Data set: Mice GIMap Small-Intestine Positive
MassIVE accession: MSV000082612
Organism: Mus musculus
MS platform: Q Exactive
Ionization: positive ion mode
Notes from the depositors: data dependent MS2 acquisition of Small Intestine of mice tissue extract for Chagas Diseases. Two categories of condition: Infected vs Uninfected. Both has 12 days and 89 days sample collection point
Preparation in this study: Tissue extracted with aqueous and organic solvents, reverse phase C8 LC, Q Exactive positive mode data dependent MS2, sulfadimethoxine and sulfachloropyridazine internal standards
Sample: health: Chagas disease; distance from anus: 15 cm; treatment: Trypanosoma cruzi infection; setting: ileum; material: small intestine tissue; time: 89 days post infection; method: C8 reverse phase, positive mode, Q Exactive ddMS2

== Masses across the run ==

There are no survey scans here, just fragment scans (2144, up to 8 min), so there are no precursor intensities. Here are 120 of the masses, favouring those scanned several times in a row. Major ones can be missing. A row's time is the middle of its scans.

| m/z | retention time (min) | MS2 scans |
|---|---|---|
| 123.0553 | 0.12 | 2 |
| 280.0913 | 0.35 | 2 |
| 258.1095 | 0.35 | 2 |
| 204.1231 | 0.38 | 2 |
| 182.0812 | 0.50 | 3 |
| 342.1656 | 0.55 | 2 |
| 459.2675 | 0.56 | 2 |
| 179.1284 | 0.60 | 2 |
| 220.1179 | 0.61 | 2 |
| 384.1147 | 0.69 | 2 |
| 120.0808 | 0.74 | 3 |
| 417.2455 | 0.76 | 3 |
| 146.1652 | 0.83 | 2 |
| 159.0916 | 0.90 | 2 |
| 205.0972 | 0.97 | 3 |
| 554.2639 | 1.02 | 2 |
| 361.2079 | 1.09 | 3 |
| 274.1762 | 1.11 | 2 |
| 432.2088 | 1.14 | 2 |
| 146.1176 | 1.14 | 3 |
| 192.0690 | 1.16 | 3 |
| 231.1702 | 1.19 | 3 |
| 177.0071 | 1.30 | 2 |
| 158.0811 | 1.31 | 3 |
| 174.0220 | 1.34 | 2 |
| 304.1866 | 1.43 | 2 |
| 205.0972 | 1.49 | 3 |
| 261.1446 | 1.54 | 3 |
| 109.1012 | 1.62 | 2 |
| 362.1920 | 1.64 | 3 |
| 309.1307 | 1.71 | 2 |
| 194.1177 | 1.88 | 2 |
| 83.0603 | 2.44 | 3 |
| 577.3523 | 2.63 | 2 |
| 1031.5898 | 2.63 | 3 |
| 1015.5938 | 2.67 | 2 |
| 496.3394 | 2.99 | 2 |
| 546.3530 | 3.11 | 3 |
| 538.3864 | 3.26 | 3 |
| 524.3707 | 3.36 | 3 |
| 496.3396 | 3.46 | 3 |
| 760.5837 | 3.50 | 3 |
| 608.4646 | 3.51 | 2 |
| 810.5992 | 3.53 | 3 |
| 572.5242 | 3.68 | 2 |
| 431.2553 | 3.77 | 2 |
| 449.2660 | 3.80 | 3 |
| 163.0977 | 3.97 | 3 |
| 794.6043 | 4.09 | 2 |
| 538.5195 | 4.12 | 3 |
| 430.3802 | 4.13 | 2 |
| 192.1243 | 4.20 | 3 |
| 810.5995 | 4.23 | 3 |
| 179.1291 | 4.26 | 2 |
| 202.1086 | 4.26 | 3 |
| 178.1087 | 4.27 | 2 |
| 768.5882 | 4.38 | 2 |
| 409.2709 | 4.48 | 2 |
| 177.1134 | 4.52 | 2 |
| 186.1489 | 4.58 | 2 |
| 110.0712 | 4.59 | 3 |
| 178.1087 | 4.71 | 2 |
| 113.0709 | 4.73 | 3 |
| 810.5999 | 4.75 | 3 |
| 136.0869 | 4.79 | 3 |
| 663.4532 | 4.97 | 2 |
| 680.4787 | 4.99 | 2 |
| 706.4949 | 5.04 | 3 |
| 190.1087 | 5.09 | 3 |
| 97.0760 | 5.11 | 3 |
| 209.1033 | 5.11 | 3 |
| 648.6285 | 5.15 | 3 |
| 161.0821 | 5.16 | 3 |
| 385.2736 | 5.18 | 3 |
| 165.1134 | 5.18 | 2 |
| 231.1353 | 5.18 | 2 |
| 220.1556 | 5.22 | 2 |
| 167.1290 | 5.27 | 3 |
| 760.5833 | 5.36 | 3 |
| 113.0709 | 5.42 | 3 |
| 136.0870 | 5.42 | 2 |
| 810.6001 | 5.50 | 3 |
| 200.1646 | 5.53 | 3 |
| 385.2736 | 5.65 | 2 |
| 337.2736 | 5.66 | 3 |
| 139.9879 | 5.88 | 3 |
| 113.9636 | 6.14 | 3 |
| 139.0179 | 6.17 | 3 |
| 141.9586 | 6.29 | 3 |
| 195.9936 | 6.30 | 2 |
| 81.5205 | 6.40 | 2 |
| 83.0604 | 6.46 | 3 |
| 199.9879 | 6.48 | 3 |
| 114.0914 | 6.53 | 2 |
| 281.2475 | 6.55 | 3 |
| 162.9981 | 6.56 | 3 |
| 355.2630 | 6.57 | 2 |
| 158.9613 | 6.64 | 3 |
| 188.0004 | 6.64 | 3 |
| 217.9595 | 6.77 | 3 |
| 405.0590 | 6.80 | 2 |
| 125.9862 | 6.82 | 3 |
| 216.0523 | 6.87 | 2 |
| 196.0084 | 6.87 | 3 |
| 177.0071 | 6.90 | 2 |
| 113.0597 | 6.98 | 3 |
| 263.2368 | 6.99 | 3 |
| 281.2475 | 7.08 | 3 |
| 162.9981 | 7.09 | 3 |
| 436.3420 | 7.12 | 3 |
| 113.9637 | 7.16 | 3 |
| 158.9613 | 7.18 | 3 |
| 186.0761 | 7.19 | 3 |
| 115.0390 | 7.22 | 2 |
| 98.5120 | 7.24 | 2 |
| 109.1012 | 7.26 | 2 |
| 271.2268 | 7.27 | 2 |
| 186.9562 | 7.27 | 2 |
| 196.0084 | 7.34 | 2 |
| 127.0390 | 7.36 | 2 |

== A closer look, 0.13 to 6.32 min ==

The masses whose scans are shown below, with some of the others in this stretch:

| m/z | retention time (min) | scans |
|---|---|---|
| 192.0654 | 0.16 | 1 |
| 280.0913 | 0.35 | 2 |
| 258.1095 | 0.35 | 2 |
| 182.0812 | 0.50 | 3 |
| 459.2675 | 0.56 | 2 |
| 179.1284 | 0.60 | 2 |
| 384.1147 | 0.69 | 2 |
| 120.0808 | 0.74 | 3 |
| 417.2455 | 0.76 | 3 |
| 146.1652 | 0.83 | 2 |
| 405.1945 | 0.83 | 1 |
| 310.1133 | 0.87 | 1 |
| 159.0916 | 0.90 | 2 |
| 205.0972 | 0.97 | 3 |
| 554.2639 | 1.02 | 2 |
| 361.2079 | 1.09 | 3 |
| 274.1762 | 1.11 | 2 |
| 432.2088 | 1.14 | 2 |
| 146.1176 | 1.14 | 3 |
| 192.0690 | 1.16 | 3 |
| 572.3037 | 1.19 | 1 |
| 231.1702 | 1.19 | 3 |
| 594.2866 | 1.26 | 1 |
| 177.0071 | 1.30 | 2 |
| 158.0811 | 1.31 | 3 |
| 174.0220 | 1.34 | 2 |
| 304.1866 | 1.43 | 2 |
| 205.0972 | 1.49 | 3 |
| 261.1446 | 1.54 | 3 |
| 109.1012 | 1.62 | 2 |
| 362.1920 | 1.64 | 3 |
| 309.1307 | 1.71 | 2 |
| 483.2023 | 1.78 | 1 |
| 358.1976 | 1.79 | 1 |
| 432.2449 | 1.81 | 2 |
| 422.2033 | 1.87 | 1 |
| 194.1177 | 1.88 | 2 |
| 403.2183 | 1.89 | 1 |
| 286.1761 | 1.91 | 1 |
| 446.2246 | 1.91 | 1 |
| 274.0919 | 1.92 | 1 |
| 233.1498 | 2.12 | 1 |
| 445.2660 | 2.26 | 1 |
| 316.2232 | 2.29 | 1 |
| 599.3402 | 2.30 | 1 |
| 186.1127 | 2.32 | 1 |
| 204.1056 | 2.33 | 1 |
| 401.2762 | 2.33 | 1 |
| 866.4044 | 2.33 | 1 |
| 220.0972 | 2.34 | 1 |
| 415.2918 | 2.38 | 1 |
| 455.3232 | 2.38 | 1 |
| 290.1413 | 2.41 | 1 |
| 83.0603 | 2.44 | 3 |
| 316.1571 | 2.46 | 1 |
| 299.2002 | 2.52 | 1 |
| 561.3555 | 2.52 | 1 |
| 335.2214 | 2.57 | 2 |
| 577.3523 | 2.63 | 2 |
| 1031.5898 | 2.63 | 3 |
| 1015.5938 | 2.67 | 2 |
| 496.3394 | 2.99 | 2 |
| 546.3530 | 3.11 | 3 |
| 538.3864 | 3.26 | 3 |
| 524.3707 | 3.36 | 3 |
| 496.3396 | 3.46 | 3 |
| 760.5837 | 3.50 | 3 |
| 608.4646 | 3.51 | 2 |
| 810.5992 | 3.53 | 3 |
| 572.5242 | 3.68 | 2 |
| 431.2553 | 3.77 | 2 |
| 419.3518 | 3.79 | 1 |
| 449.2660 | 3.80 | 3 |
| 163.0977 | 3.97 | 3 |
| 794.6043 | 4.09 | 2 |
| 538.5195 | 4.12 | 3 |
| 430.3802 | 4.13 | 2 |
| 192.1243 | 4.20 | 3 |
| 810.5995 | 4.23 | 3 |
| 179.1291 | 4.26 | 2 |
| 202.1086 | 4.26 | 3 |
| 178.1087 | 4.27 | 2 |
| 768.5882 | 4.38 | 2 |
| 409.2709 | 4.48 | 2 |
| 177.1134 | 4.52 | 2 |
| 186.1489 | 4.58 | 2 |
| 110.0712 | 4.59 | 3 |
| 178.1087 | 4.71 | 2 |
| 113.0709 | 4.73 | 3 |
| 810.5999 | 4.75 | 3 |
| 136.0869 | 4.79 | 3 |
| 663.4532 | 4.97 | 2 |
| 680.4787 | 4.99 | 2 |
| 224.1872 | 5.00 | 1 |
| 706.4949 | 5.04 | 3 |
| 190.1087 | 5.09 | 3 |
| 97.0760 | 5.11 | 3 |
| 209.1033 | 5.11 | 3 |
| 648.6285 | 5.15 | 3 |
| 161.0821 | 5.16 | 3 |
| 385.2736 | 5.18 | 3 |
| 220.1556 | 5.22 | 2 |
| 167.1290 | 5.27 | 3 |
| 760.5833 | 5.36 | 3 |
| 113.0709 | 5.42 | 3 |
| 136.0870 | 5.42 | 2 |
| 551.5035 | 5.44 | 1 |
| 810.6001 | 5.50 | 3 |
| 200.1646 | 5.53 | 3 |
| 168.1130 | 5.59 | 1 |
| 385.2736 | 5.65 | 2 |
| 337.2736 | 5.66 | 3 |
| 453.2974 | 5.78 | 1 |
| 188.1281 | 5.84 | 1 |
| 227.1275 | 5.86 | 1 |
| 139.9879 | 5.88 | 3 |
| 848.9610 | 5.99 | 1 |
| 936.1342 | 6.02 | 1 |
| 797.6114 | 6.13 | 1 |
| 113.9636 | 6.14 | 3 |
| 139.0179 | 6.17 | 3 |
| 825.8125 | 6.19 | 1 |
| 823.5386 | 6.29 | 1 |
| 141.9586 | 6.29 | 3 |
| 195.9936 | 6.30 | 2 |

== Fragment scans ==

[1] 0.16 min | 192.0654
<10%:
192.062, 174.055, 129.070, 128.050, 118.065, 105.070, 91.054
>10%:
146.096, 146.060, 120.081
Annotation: Likely formula C10H9NO3 ([M+H]+, ion C10H10NO3+).
Possible structures for C10H9NO3 [M+H]+ (probability):
(2-oxo-2,3-dihydro-1H-indol-3-yl)acetic acid, O=C(O)CC1C(O)=Nc2ccccc21, p=0.42
5-hydroxyindole-3-acetic acid, O=C(O)Cc1c[nH]c2ccc(O)cc12, p=0.10
other, p=0.48
Fragment ions:
174.055 C10H8NO2+ (H2O lost)
146.060 C9H8NO+ (CH2O2 lost)
128.050 C9H6N+ (CH2O2 + H2O lost)
120.081 C8H10N+ (C2O3 lost)
118.065 C8H8N+ (C2H2O3 lost)
105.070 C8H9+ (C2HNO3 lost)
91.054 C7H7+

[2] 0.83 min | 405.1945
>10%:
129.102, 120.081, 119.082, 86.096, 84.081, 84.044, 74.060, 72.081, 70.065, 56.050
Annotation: Fragments with one fitting formula: 129.102 C6H13N2O+, 120.081 C8H10N+, 119.082 C4H11N2O2+, 86.096 C5H12N+, 84.081 C5H10N+, 84.044 C4H6NO+, 74.060 C3H8NO+, 72.081 C4H10N+, 70.065 C4H8N+, 56.050 C3H6N+. No confident formula. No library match.

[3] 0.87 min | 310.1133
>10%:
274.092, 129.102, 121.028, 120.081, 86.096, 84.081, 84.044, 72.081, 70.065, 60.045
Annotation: The ion is C11H20NO9+. Another ion of the same compound would help confirm this.
Fragment ions:
274.092 C11H16NO7+ (2 H2O lost)
121.028 C7H5O2+
120.081 C8H10N+
86.096 C5H12N+
84.081 C5H10N+
84.044 C4H6NO+
72.081 C4H10N+
70.065 C4H8N+
60.045 C2H6NO+

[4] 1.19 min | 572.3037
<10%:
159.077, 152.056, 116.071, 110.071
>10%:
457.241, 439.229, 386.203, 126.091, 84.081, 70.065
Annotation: Likely formula C24H41N7O9 ([M+H]+, ion C24H42N7O9+). Another ion of the same compound would help confirm this.
Fragment ions:
457.241 C19H33N6O7+
439.229 C19H31N6O6+
386.203 C16H28N5O6+
159.077 C6H11N2O3+
152.056 C5H6N5O+
126.091 C7H12NO+
116.071 C5H10NO2+
110.071 C5H8N3+
84.081 C5H10N+
70.065 C4H8N+

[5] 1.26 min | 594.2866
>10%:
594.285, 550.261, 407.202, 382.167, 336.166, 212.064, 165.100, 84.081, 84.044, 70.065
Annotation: Appears at about the same time as scan 4, and together they fit one molecule, C24H41N7O9, as [M+H]+ there and [M+Na]+ here. So this ion is probably C24H41N7NaO9+.
Fragment ions:
594.285 C24H41N7NaO9+ precursor
212.064 C6H11N3NaO4+
165.100 C7H14N2NaO+
84.081 C5H10N+
84.044 C4H6NO+
70.065 C4H8N+

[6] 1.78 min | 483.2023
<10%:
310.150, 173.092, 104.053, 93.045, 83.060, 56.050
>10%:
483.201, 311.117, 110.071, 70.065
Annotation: Likely formula C20H30N6O6S ([M+H]+, ion C20H31N6O6S+).
Possible structures for C20H30N6O6S [M+H]+ (probability):
CSCCC(NC(C)=O)C(=O)NC(Cc1cnc[nH]1)C(=O)N1CCCC1C(=O)NCC(=O)O (in silico), p=0.23
other, p=0.77
Fragment ions:
483.201 C20H31N6O6S+ precursor
311.117 C13H19N4O3S+
173.092 C7H13N2O3+
110.071 C5H8N3+
93.045 C5H5N2+
83.060 C4H7N2+
70.065 C4H8N+

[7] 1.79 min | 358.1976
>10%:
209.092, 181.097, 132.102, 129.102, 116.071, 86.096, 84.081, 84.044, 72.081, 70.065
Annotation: Likely formula C16H27N3O6 ([M+H]+, ion C16H28N3O6+). Class: Carboxylic acids and derivatives.
Possible structures for C16H27N3O6 [M+H]+ (probability):
Pro-Glu-Ile, CCC(C)C(NC(=O)C(CCC(=O)O)NC(=O)C1CCCN1)C(=O)O, p=0.12
Glu-Ile-Pro, CCC(C)C(NC(=O)C(N)CCC(=O)O)C(=O)N1CCCC1C(=O)O, p=0.03
other, p=0.85
Fragment ions:
209.092 C10H13N2O3+
181.097 C9H13N2O2+
132.102 C6H14NO2+
129.102 C6H13N2O+
116.071 C5H10NO2+
86.096 C5H12N+
84.081 C5H10N+
84.044 C4H6NO+
72.081 C4H10N+
70.065 C4H8N+

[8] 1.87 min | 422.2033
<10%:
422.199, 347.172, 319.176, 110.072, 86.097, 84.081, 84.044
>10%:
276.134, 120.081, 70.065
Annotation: Likely formula C19H27N5O6 ([M+H]+, ion C19H28N5O6+). Class: Polypeptides.
Fragment ions:
422.199 C19H28N5O6+ precursor
347.172 C17H23N4O4+ (C2H5NO2 lost)
276.134 C14H18N3O3+
120.081 C8H10N+
110.072 C5H8N3+
86.097 C5H12N+
84.081 C5H10N+
70.065 C4H8N+

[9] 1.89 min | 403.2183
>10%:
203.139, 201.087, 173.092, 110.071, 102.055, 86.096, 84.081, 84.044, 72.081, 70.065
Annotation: Likely formula C17H30N4O7 ([M+H]+, ion C17H31N4O7+).
Fragment ions:
203.139 C9H19N2O3+
201.087 C8H13N2O4+
173.092 C7H13N2O3+
110.071 C5H8N3+
102.055 C4H8NO2+
86.096 C5H12N+
84.081 C5H10N+
84.044 C4H6NO+
72.081 C4H10N+
70.065 C4H8N+

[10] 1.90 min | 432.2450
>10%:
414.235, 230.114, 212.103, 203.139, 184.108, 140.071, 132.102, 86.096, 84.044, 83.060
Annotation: Likely formula C18H33N5O7 ([M+H]+, ion C18H34N5O7+).
Possible structures for C18H33N5O7 [M+H]+ (probability):
CC(C)CC(NC(=O)C(C)NC(=O)C(NC(=O)C(N)CCC(N)=O)C(C)O)C(=O)O (in silico), p=0.11
CCC(C)C(NC(=O)C(C)NC(=O)C(NC(=O)C(N)CCC(N)=O)C(C)O)C(=O)O (in silico), p=0.05
other, p=0.84
Fragment ions:
414.235 C18H32N5O6+ (H2O lost)
230.114 C9H16N3O4+
212.103 C9H14N3O3+
203.139 C9H19N2O3+
184.108 C8H14N3O2+
140.071 C7H10NO2+
132.102 C6H14NO2+
86.096 C5H12N+
84.044 C4H6NO+
83.060 C4H7N2+

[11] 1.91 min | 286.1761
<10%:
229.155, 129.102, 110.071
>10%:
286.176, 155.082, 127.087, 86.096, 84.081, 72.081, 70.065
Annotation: Likely formula C13H23N3O4 ([M+H]+, ion C13H24N3O4+).
Possible structures for C13H23N3O4 [M+H]+ (probability):
Gly-Pro-Ile, CCC(C)C(NC(=O)C1CCCN1C(=O)CN)C(=O)O, p=0.16
Gly-Pro-Leu, CC(C)CC(NC(=O)C1CCCN1C(=O)CN)C(=O)O, p=0.10
other, p=0.74
Fragment ions:
286.176 C13H24N3O4+ precursor
229.155 C11H21N2O3+ (C2H3NO lost)
155.082 C7H11N2O2+
129.102 C6H13N2O+
127.087 C6H11N2O+
110.071 C5H8N3+
86.096 C5H12N+
84.081 C5H10N+
72.081 C4H10N+
70.065 C4H8N+

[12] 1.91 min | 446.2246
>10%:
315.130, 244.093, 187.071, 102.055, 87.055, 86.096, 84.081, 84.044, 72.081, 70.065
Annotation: Likely formula C18H31N5O8 ([M+H]+, ion C18H32N5O8+).
Possible structures for C18H31N5O8 [M+H]+ (probability):
CC(C)CC(NC(=O)C(C)NC(=O)C(CCC(=O)O)NC(=O)CNC(=O)CN)C(=O)O, p=0.17
other, p=0.83
Fragment ions:
315.130 C12H19N4O6+
244.093 C9H14N3O5+
187.071 C7H11N2O4+
102.055 C4H8NO2+
87.055 C3H7N2O+
86.096 C5H12N+
84.081 C5H10N+
84.044 C4H6NO+
72.081 C4H10N+
70.065 C4H8N+

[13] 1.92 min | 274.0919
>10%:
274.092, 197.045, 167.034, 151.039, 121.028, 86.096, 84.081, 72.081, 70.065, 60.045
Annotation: The ion is C11H16NO7+.
Fragment ions:
274.092 C11H16NO7+ precursor
197.045 C9H9O5+ (C2H7NO2 lost)
167.034 C8H7O4+
151.039 C8H7O3+
121.028 C7H5O2+
86.096 C5H12N+
84.081 C5H10N+
72.081 C4H10N+
70.065 C4H8N+
60.045 C2H6NO+

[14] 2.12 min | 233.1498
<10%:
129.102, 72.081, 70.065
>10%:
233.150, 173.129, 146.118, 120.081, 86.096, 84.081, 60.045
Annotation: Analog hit: Ser-Ile | CCC(C)C(NC(=O)C(N)CO)C(=O)O | [M+H]+ | delta +14.0157 | +CH2. 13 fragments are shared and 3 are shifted. That gives C10H20N2O4 ([M+H]+). Suggests one more CH2 (methylated form or homolog). The link is tentative.
Fragment ions:
233.150 C10H21N2O4+ precursor
173.129 C8H17N2O2+ (C2H4O2 lost)
146.118 C7H16NO2+ (C3H5NO2 lost)
86.096 C5H12N+
84.081 C5H10N+
72.081 C4H10N+
70.065 C4H8N+
60.045 C2H6NO+

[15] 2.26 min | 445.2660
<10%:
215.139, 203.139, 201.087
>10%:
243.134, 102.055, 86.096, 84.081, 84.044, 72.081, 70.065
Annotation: Likely formula C20H36N4O7 ([M+H]+, ion C20H37N4O7+).
Possible structures for C20H36N4O7 [M+H]+ (probability):
CCC(C)C(NC(=O)C(C)NC(=O)C(CCC(=O)O)NC(=O)C(N)CC(C)C)C(=O)O (in silico), p=0.10
other, p=0.90
Fragment ions:
243.134 C11H19N2O4+
215.139 C10H19N2O3+
203.139 C9H19N2O3+
201.087 C8H13N2O4+
102.055 C4H8NO2+
86.096 C5H12N+
84.081 C5H10N+
84.044 C4H6NO+
72.081 C4H10N+
70.065 C4H8N+

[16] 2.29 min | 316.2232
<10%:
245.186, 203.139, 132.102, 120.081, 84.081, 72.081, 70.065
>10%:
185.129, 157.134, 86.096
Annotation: Likely formula C15H29N3O4 ([M+H]+, ion C15H30N3O4+).
Possible structures for C15H29N3O4 [M+H]+ (probability):
Ala-Ile-Ile, CCC(C)C(NC(=O)C(NC(=O)C(C)N)C(C)CC)C(=O)O, p=0.08
Ala-Ile-Leu, CCC(C)C(NC(=O)C(C)N)C(=O)NC(CC(C)C)C(=O)O, p=0.06
Ala-Leu-Ile, CCC(C)C(NC(=O)C(CC(C)C)NC(=O)C(C)N)C(=O)O, p=0.05
Ala-Leu-Leu, CC(C)CC(NC(=O)C(CC(C)C)NC(=O)C(C)N)C(=O)O, p=0.03
other, p=0.78
Fragment ions:
185.129 C9H17N2O2+
157.134 C8H17N2O+
132.102 C6H14NO2+
86.096 C5H12N+
72.081 C4H10N+
70.065 C4H8N+

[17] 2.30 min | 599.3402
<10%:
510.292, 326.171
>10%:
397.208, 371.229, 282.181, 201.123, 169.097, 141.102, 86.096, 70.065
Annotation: Likely formula C27H46N6O9 ([M+H]+, ion C27H47N6O9+).
Fragment ions:
510.292 C24H40N5O7+ (C3H7NO2 lost)
397.208 C18H29N4O6+
326.171 C15H24N3O5+
282.181 C14H24N3O3+
201.123 C9H17N2O3+
169.097 C8H13N2O2+
141.102 C7H13N2O+
86.096 C5H12N+
70.065 C4H8N+

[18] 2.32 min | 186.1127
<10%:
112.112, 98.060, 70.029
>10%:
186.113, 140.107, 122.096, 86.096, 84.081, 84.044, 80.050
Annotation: The ion is C9H16NO3+. Class: Carboxylic acids and derivatives.
Fragment ions:
186.113 C9H16NO3+ precursor
140.107 C8H14NO+ (CH2O2 lost)
122.096 C8H12N+ (CH2O2 + H2O lost)
112.112 C7H14N+ (C2H2O3 lost)
98.060 C5H8NO+ (C4H8O2 lost)
86.096 C5H12N+
84.081 C5H10N+
84.044 C4H6NO+
80.050 C5H6N+
70.029 C3H4NO+

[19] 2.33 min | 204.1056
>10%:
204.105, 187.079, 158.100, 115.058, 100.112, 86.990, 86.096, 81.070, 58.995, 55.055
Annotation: Likely formula C9H17NO2S ([M+H]+, ion C9H18NO2S+).
Possible structures for C9H17NO2S [M+H]+ (probability):
2-pentyl-1,3-thiazolidine-4-carboxylic acid, CCCCCC1NC(C(=O)O)CS1, p=0.27
2-pentan-2-yl-1,3-thiazolidine-4-carboxylic acid, CCCC(C)C1NC(C(=O)O)CS1, p=0.12
CC(C)CCC1NC(C(=O)O)CS1 (in silico), p=0.04
CCC(C)CC1NC(C(=O)O)CS1 (in silico), p=0.03
other, p=0.54
Fragment ions:
204.105 C9H18NO2S+ precursor
187.079 C9H15O2S+ (NH3 lost)
158.100 C8H16NS+ (CH2O2 lost)
115.058 C6H11S+ (C3H7NO2 lost)
100.112 C6H14N+
86.990 C3H3OS+
86.096 C5H12N+
81.070 C6H9+
58.995 C2H3S+
55.055 C4H7+

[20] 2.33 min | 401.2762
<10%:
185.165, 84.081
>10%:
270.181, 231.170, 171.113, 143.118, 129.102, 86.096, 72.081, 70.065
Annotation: Likely formula C19H36N4O5 ([M+H]+, ion C19H37N4O5+). Class: Polypeptides.
Fragment ions:
270.181 C13H24N3O3+
231.170 C11H23N2O3+
185.165 C10H21N2O+
171.113 C8H15N2O2+
143.118 C7H15N2O+
129.102 C6H13N2O+
86.096 C5H12N+
84.081 C5H10N+
72.081 C4H10N+
70.065 C4H8N+

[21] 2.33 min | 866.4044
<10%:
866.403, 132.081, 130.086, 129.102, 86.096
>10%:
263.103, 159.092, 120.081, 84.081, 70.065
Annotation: Likely formula C41H55N9O12 ([M+H]+, ion C41H56N9O12+).
Possible structures for C41H55N9O12 [M+H]+ (probability):
CC(=O)NC(C)C(=O)NC(Cc1ccccc1)C(=O)NC(CC(=O)O)C(=O)NCC(=O)NC(C(=O)NC(Cc1c[nH]c2ccccc12)C(=O)NC(CCCCN)C(=O)O)C(C)O (in silico), p=0.12
other, p=0.88
Fragment ions:
866.403 C41H56N9O12+ precursor
263.103 C13H15N2O4+
159.092 C10H11N2+
132.081 C9H10N+
130.086 C6H12NO2+
129.102 C6H13N2O+
120.081 C8H10N+
86.096 C5H12N+
84.081 C5H10N+
70.065 C4H8N+

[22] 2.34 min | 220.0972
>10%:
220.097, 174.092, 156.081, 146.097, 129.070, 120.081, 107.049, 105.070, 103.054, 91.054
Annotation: The ion is C12H14NO3+.
Fragment ions:
220.097 C12H14NO3+ precursor
174.092 C11H12NO+ (CH2O2 lost)
156.081 C11H10N+ (CH2O2 + H2O lost)
146.097 C10H12N+ (C2H2O3 lost)
129.070 C10H9+ (C2H5NO3 lost)
120.081 C8H10N+
107.049 C7H7O+
105.070 C8H9+
103.054 C8H7+
91.054 C7H7+

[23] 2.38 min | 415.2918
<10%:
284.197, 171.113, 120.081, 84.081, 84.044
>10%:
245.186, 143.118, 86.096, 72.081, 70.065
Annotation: Likely formula C20H38N4O5 ([M+H]+, ion C20H39N4O5+).
Fragment ions:
284.197 C14H26N3O3+
245.186 C12H25N2O3+
171.113 C8H15N2O2+
143.118 C7H15N2O+
120.081 C8H10N+
86.096 C5H12N+
84.081 C5H10N+
84.044 C4H6NO+
72.081 C4H10N+
70.065 C4H8N+

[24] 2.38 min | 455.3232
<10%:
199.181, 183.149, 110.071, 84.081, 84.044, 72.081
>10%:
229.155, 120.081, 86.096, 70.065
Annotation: The ion is C23H43N4O5+.
Fragment ions:
229.155 C11H21N2O3+
199.181 C11H23N2O+
183.149 C10H19N2O+
120.081 C8H10N+
110.071 C5H8N3+
86.096 C5H12N+
84.081 C5H10N+
84.044 C4H6NO+
72.081 C4H10N+
70.065 C4H8N+

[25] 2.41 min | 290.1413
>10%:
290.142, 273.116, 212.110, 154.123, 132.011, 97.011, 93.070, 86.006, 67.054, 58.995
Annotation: Likely formula C13H23NO4S ([M+H]+, ion C13H24NO4S+). Class: Carboxylic acids and derivatives.
Possible structures for C13H23NO4S [M+H]+ (probability):
COC(=O)CCCCCCCC1NC(C(=O)O)CS1 (in silico), p=0.19
other, p=0.81
Fragment ions:
290.142 C13H24NO4S+ precursor
273.116 C13H21O4S+ (NH3 lost)
212.110 C11H18NOS+ (C2H6O3 lost)
154.123 C9H16NO+
132.011 C4H6NO2S+
97.011 C5H5S+
93.070 C7H9+
86.006 C3H4NS+
67.054 C5H7+
58.995 C2H3S+

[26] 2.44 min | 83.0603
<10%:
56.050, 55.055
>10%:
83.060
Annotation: Likely formula C4H6N2 ([M+H]+, ion C4H7N2+).
Possible structures for C4H6N2 [M+H]+ (probability):
Fomepizole, Cc1cn[nH]c1, p=0.31
4-methylimidazole, Cc1cnc[nH]1, p=0.05
N-methylpyrazole, Cn1cccn1, p=0.04
5-methyl-1H-pyrazole, Cc1ccn[nH]1, p=0.03
1-Methylimidazole, Cn1ccnc1, p=0.03
other, p=0.54
Fragment ions:
83.060 C4H7N2+ precursor
56.050 C3H6N+ (HCN lost)

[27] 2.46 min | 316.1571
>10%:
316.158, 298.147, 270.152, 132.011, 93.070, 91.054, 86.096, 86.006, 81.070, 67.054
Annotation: Likely formula C15H25NO4S ([M+H]+, ion C15H26NO4S+).
Possible structures for C15H25NO4S [M+H]+ (probability):
O=C(O)CCCCCCC=CCCC1NC(C(=O)O)CS1 (in silico), p=0.11
other, p=0.89
Fragment ions:
316.158 C15H26NO4S+ precursor
298.147 C15H24NO3S+ (H2O lost)
270.152 C14H24NO2S+ (CH2O2 lost)
132.011 C4H6NO2S+
93.070 C7H9+
91.054 C7H7+
86.096 C5H12N+
86.006 C3H4NS+
81.070 C6H9+
67.054 C5H7+

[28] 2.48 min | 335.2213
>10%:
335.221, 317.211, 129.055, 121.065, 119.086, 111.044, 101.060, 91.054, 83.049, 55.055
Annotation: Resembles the [M+H]+ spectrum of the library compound (CCC=CCC(O)C=CC1C(O)CC2OC(=CCCCC(=O)O)CC21, m/z 351.2166); the precursor differs by -O. (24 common, 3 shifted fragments) Formula C20H30O4, [M+H]+. Treat the relationship as a lead only.
Fragment ions:
335.221 C20H31O4+ precursor
317.211 C20H29O3+ (H2O lost)
129.055 C6H9O3+
121.065 C8H9O+
119.086 C9H11+
111.044 C6H7O2+
101.060 C5H9O2+
91.054 C7H7+
83.049 C5H7O+
55.055 C4H7+

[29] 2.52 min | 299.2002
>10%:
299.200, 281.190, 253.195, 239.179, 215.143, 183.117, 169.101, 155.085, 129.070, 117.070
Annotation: Appears at about the same time as scan 28, and the two masses fit one molecule, C20H30O4, as [M+H]+ there and [M+H-2H2O]+ here. That would make the ion C20H27O2+.
Fragment ions:
299.200 C20H27O2+ precursor
281.190 C20H25O+ (H2O lost)
253.195 C19H25+ (CH2O2 lost)
239.179 C18H23+ (C2H4O2 lost)
215.143 C15H19O+ (C5H8O lost)
183.117 C14H15+
169.101 C13H13+
155.085 C12H11+
129.070 C10H9+
117.070 C9H9+

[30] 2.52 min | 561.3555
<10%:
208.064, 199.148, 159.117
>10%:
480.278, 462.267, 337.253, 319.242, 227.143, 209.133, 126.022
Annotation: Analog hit: Taurocholic acid | CC(CCC(=O)NCCS(=O)(=O)O)C1CCC2C3C(O)CC4CC(O)CCC4(C)C3CC(O)C12C | [M+NH4]+ | delta +28.0313 | +C2H4. (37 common, 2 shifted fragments) Ion C28H53N2O7S+, neutral C28H49NO7S. Treat the relationship as a lead only.
Fragment ions:
480.278 C26H42NO5S+
462.267 C26H40NO4S+
337.253 C16H37N2O3S+
319.242 C16H35N2O2S+
227.143 C16H19O+
208.064 C7H14NO4S+
199.148 C15H19+
159.117 C12H15+
126.022 C2H8NO3S+

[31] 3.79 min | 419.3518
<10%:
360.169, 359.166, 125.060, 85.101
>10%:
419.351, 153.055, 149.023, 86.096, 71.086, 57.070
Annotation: Fragments with one fitting formula: 153.055 C8H9O3+, 125.060 C7H9O2+, 86.096 C5H12N+, 85.101 C6H13+, 71.086 C5H11+, 57.070 C4H9+. No confident formula. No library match.

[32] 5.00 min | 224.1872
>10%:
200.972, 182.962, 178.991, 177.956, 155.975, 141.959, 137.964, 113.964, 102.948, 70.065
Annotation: No confident formula. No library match.

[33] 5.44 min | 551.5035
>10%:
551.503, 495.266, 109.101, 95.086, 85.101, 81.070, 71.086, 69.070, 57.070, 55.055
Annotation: Best ion formula, uncertain: C35H67O4+.
Fragment ions:
551.503 C35H67O4+ precursor
109.101 C8H13+
95.086 C7H11+
85.101 C6H13+
81.070 C6H9+
71.086 C5H11+
69.070 C5H9+
57.070 C4H9+
55.055 C4H7+

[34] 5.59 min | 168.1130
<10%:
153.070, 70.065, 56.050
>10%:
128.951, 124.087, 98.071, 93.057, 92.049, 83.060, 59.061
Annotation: Tentatively APH, CC(=O)NNc1ccccc1 (C8H10N2O, [M+NH4]+).
Possible structures for C8H10N2O [M+NH4]+ (probability):
APH, CC(=O)NNc1ccccc1, p=0.51
N-anilino-N-methylformamide, CN(C=O)Nc1ccccc1, p=0.03
other, p=0.46
Fragment ions:
124.087 C6H10N3+ (C2H4O lost)
98.071 C4H8N3+ (C4H6O lost)
93.057 C6H7N+•
92.049 C6H6N+ (C2H8N2O lost)
83.060 C4H7N2+ (C4H7NO lost)
70.065 C4H8N+ (C4H6N2O lost)
59.061 C2H7N2+
56.050 C3H6N+

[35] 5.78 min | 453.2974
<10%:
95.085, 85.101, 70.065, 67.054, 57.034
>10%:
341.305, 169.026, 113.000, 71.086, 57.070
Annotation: [M+H]+ of C22H45O7P; a weak lead is CCCCCCCCCCCCCCCCCC(=O)OCC(O)COP(=O)(O)OC or something close to it.
Possible structures for C22H45O7P [M+H]+ (probability):
CCCCCCCCCCCCCCCCCC(=O)OCC(O)COP(=O)(O)OC, p=0.38
CCCCCCCCCCCCCCCCCC(=O)OC(CO)COP(=O)(O)OC (in silico), p=0.03
other, p=0.59
Fragment ions:
341.305 C21H41O3+
169.026 C4H10O5P+
113.000 CH6O4P+
95.085 C7H11+
85.101 C6H13+
71.086 C5H11+
67.054 C5H7+
57.070 C4H9+
57.034 C3H5O+

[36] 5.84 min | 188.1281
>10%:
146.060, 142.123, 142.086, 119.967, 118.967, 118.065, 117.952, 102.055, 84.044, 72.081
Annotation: The ion is C9H18NO3+.
Possible structures for C9H17NO3 [M+H]+ (probability):
CC(O)C(NC1CCCC1)C(=O)O, p=0.11
other, p=0.89
Fragment ions:
142.123 C8H16NO+ (CH2O2 lost)
142.086 C7H12NO2+ (C2H6O lost)
118.065 C8H8N+
102.055 C4H8NO2+ (C5H10O lost)
84.044 C4H6NO+
72.081 C4H10N+

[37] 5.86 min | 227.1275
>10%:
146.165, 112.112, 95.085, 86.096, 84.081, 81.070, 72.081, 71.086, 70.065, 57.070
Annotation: Mass differences fit C5H8O4 to 95.085, C6H10O4 to 81.070. Fragments with one fitting formula: 146.165 C7H20N3+, 95.085 C7H11+, 86.096 C5H12N+, 84.081 C5H10N+, 81.070 C6H9+, 72.081 C4H10N+, 71.086 C5H11+, 70.065 C4H8N+, 57.070 C4H9+. No confident formula. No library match.

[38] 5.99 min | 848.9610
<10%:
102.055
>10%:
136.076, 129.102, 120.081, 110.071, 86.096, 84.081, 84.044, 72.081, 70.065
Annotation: Fragments with one fitting formula: 136.076 C8H10NO+, 129.102 C6H13N2O+, 120.081 C8H10N+, 110.071 C5H8N3+, 102.055 C4H8NO2+, 86.096 C5H12N+, 84.081 C5H10N+, 84.044 C4H6NO+, 72.081 C4H10N+, 70.065 C4H8N+. No confident formula. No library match.

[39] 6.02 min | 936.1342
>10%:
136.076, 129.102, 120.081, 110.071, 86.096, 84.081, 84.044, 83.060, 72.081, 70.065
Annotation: Fragments with one fitting formula: 136.076 C8H10NO+, 129.102 C6H13N2O+, 120.081 C8H10N+, 110.071 C5H8N3+, 86.096 C5H12N+, 84.081 C5H10N+, 84.044 C4H6NO+, 83.060 C4H7N2+, 72.081 C4H10N+, 70.065 C4H8N+. No confident formula. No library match.

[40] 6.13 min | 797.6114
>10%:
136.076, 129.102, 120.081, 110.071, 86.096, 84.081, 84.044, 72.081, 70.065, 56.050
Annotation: Fragments with one fitting formula: 136.076 C8H10NO+, 129.102 C6H13N2O+, 120.081 C8H10N+, 110.071 C5H8N3+, 86.096 C5H12N+, 84.081 C5H10N+, 84.044 C4H6NO+, 72.081 C4H10N+, 70.065 C4H8N+, 56.050 C3H6N+. No confident formula. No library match.

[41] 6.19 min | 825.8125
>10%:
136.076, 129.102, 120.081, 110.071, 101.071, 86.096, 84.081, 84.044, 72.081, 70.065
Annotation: Fragments with one fitting formula: 136.076 C8H10NO+, 129.102 C6H13N2O+, 120.081 C8H10N+, 110.071 C5H8N3+, 101.071 C4H9N2O+, 86.096 C5H12N+, 84.081 C5H10N+, 84.044 C4H6NO+, 72.081 C4H10N+, 70.065 C4H8N+. No confident formula. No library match.

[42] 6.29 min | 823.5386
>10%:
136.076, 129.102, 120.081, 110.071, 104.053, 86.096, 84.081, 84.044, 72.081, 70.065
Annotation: Fragments with one fitting formula: 136.076 C8H10NO+, 129.102 C6H13N2O+, 120.081 C8H10N+, 110.071 C5H8N3+, 86.096 C5H12N+, 84.081 C5H10N+, 84.044 C4H6NO+, 72.081 C4H10N+, 70.065 C4H8N+. No confident formula. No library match.

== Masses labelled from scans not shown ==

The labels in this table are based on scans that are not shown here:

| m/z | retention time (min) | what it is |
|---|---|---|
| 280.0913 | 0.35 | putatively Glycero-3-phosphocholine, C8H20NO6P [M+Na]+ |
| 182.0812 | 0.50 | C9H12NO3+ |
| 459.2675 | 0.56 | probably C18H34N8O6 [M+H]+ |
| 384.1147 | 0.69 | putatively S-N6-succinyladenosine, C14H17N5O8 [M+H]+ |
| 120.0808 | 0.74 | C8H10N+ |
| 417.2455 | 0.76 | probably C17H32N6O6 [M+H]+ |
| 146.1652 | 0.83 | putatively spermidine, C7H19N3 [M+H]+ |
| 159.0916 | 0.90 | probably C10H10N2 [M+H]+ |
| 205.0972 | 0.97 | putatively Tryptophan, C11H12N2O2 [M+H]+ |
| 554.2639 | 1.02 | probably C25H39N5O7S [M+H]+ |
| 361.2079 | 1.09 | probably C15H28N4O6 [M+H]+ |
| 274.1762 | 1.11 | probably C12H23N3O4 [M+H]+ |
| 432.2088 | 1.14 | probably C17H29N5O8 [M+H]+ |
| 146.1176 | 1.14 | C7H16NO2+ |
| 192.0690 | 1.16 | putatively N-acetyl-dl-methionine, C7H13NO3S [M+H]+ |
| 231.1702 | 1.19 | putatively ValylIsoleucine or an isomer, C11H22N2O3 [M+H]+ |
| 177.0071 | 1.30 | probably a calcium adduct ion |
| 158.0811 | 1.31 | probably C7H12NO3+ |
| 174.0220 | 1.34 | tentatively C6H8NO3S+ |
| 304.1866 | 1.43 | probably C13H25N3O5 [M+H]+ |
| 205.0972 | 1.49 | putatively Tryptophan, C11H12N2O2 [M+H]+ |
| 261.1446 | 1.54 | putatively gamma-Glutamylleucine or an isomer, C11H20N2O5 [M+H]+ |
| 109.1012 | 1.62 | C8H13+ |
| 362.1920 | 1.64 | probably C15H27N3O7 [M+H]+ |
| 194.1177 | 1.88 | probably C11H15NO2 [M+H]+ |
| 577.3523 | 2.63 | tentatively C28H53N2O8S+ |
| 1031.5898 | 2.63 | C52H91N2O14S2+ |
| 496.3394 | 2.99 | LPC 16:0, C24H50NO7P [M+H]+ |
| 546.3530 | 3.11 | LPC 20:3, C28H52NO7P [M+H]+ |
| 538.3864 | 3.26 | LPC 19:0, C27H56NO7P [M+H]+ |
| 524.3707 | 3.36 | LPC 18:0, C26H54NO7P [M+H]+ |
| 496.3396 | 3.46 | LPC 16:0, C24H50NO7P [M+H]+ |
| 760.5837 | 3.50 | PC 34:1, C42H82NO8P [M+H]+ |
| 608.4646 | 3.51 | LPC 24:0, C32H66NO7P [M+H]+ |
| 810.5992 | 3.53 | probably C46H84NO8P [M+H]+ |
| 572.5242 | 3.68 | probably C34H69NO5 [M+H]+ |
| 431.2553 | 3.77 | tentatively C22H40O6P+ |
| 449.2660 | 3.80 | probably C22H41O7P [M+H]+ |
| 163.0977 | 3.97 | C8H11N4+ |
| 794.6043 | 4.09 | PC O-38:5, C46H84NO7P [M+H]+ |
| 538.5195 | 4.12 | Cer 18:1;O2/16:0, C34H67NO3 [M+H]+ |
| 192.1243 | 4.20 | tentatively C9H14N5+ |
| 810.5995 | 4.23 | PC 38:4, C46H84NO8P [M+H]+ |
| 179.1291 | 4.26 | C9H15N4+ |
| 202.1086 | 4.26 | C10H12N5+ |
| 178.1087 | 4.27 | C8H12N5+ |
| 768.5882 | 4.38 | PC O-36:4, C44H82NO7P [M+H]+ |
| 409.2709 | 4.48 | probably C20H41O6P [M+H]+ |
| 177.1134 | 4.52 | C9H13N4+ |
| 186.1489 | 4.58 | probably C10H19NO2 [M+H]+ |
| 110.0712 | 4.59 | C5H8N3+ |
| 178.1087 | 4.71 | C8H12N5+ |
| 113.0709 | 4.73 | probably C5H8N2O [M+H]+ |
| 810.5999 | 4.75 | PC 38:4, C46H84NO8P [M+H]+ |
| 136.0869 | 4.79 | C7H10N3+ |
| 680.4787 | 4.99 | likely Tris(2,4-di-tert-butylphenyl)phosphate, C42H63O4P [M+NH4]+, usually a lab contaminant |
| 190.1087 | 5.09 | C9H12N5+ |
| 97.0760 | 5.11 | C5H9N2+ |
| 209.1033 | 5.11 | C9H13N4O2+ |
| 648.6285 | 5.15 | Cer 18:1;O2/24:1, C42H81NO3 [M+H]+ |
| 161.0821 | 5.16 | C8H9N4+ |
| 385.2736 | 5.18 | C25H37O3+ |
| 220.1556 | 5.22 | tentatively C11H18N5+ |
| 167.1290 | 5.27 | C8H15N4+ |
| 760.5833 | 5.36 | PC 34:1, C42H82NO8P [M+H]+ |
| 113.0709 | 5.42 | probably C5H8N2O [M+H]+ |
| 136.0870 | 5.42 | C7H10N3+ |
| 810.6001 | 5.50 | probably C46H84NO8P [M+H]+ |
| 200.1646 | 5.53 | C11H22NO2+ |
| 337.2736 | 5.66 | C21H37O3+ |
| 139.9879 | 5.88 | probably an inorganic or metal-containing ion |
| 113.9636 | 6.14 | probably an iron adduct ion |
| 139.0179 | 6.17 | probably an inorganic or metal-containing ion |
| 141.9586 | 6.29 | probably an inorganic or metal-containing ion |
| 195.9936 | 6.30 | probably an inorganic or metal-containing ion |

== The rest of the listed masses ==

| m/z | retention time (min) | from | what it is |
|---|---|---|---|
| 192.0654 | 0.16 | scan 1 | probably C10H9NO3 [M+H]+ |
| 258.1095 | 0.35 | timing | probably [M+H]+ of the molecule that gives 280.0913 (putatively Glycero-3-phosphocholine) |
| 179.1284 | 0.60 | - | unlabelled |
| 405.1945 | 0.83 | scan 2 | unlabelled |
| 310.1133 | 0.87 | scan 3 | probably C11H20NO9+ |
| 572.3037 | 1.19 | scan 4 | probably C24H41N7O9 [M+H]+ |
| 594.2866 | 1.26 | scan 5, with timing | probably [M+Na]+ of the molecule that gives 572.3037 (C24H41N7O9) |
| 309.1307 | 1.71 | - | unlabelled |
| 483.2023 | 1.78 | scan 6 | probably C20H30N6O6S [M+H]+ |
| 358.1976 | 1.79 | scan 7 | probably C16H27N3O6 [M+H]+ |
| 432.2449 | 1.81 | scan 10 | probably C18H33N5O7 [M+H]+ |
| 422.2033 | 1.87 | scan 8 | probably C19H27N5O6 [M+H]+ |
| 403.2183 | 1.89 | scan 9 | probably C17H30N4O7 [M+H]+ |
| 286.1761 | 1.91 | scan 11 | probably C13H23N3O4 [M+H]+ |
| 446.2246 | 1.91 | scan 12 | probably C18H31N5O8 [M+H]+ |
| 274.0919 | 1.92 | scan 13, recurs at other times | C11H16NO7+ (perhaps background, or a peak's tail) |
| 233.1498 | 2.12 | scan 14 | probably C10H20N2O4 [M+H]+ |
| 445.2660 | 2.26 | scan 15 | probably C20H36N4O7 [M+H]+ |
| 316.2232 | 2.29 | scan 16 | probably C15H29N3O4 [M+H]+ |
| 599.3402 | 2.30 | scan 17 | probably C27H46N6O9 [M+H]+ |
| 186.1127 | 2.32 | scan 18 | C9H16NO3+ |
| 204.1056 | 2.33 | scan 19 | probably C9H17NO2S [M+H]+ |
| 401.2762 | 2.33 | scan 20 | probably C19H36N4O5 [M+H]+ |
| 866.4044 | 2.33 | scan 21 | probably C41H55N9O12 [M+H]+ |
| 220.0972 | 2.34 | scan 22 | C12H14NO3+ |
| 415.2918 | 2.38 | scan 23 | probably C20H38N4O5 [M+H]+ |
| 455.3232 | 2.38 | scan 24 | C23H43N4O5+ |
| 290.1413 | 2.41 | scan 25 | probably C13H23NO4S [M+H]+ |
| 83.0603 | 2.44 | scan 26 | probably C4H6N2 [M+H]+ |
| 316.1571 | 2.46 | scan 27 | probably C15H25NO4S [M+H]+ |
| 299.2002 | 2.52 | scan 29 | C20H27O2+ |
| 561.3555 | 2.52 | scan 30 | probably C28H49NO7S [M+NH4]+ |
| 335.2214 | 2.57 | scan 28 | probably C20H30O4 [M+H]+ |
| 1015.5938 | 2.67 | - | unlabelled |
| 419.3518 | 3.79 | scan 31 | unlabelled |
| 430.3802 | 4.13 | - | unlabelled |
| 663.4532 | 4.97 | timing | probably [M+H]+ of the molecule that gives 680.4787 (likely Tris(2,4-di-tert-butylphenyl)phosphate), usually a lab contaminant |
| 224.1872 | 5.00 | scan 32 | unlabelled |
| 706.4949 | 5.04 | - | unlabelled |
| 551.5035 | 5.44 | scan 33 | tentatively C35H67O4+ |
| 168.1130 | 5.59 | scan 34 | tentatively APH, C8H10N2O [M+NH4]+ |
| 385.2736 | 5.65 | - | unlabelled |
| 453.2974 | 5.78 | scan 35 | tentatively CCCCCCCCCCCCCCCCCC(=O)OCC(O)COP(=O)(O)OC or an isomer, C22H45O7P [M+H]+ |
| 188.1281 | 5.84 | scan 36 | C9H18NO3+ |
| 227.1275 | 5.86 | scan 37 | unlabelled |
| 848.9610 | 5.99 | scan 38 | unlabelled |
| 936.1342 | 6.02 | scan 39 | unlabelled |
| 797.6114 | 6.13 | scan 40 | unlabelled |
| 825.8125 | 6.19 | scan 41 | unlabelled |
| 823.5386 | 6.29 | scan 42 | unlabelled |

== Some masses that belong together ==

- At 0.35 min, 2 masses probably come from one molecule, putatively Glycero-3-phosphocholine (C8H20NO6P): 280.0913 [M+Na]+ and 258.1095 [M+H]+.
- At 1.19 min, 2 masses probably come from one molecule, C24H41N7O9: 572.3037 [M+H]+ and 594.2866 [M+Na]+.
- At 4.99 min, 2 masses probably come from one molecule, likely Tris(2,4-di-tert-butylphenyl)phosphate (C42H63O4P), usually a lab contaminant: 680.4787 [M+NH4]+ and 663.4532 [M+H]+.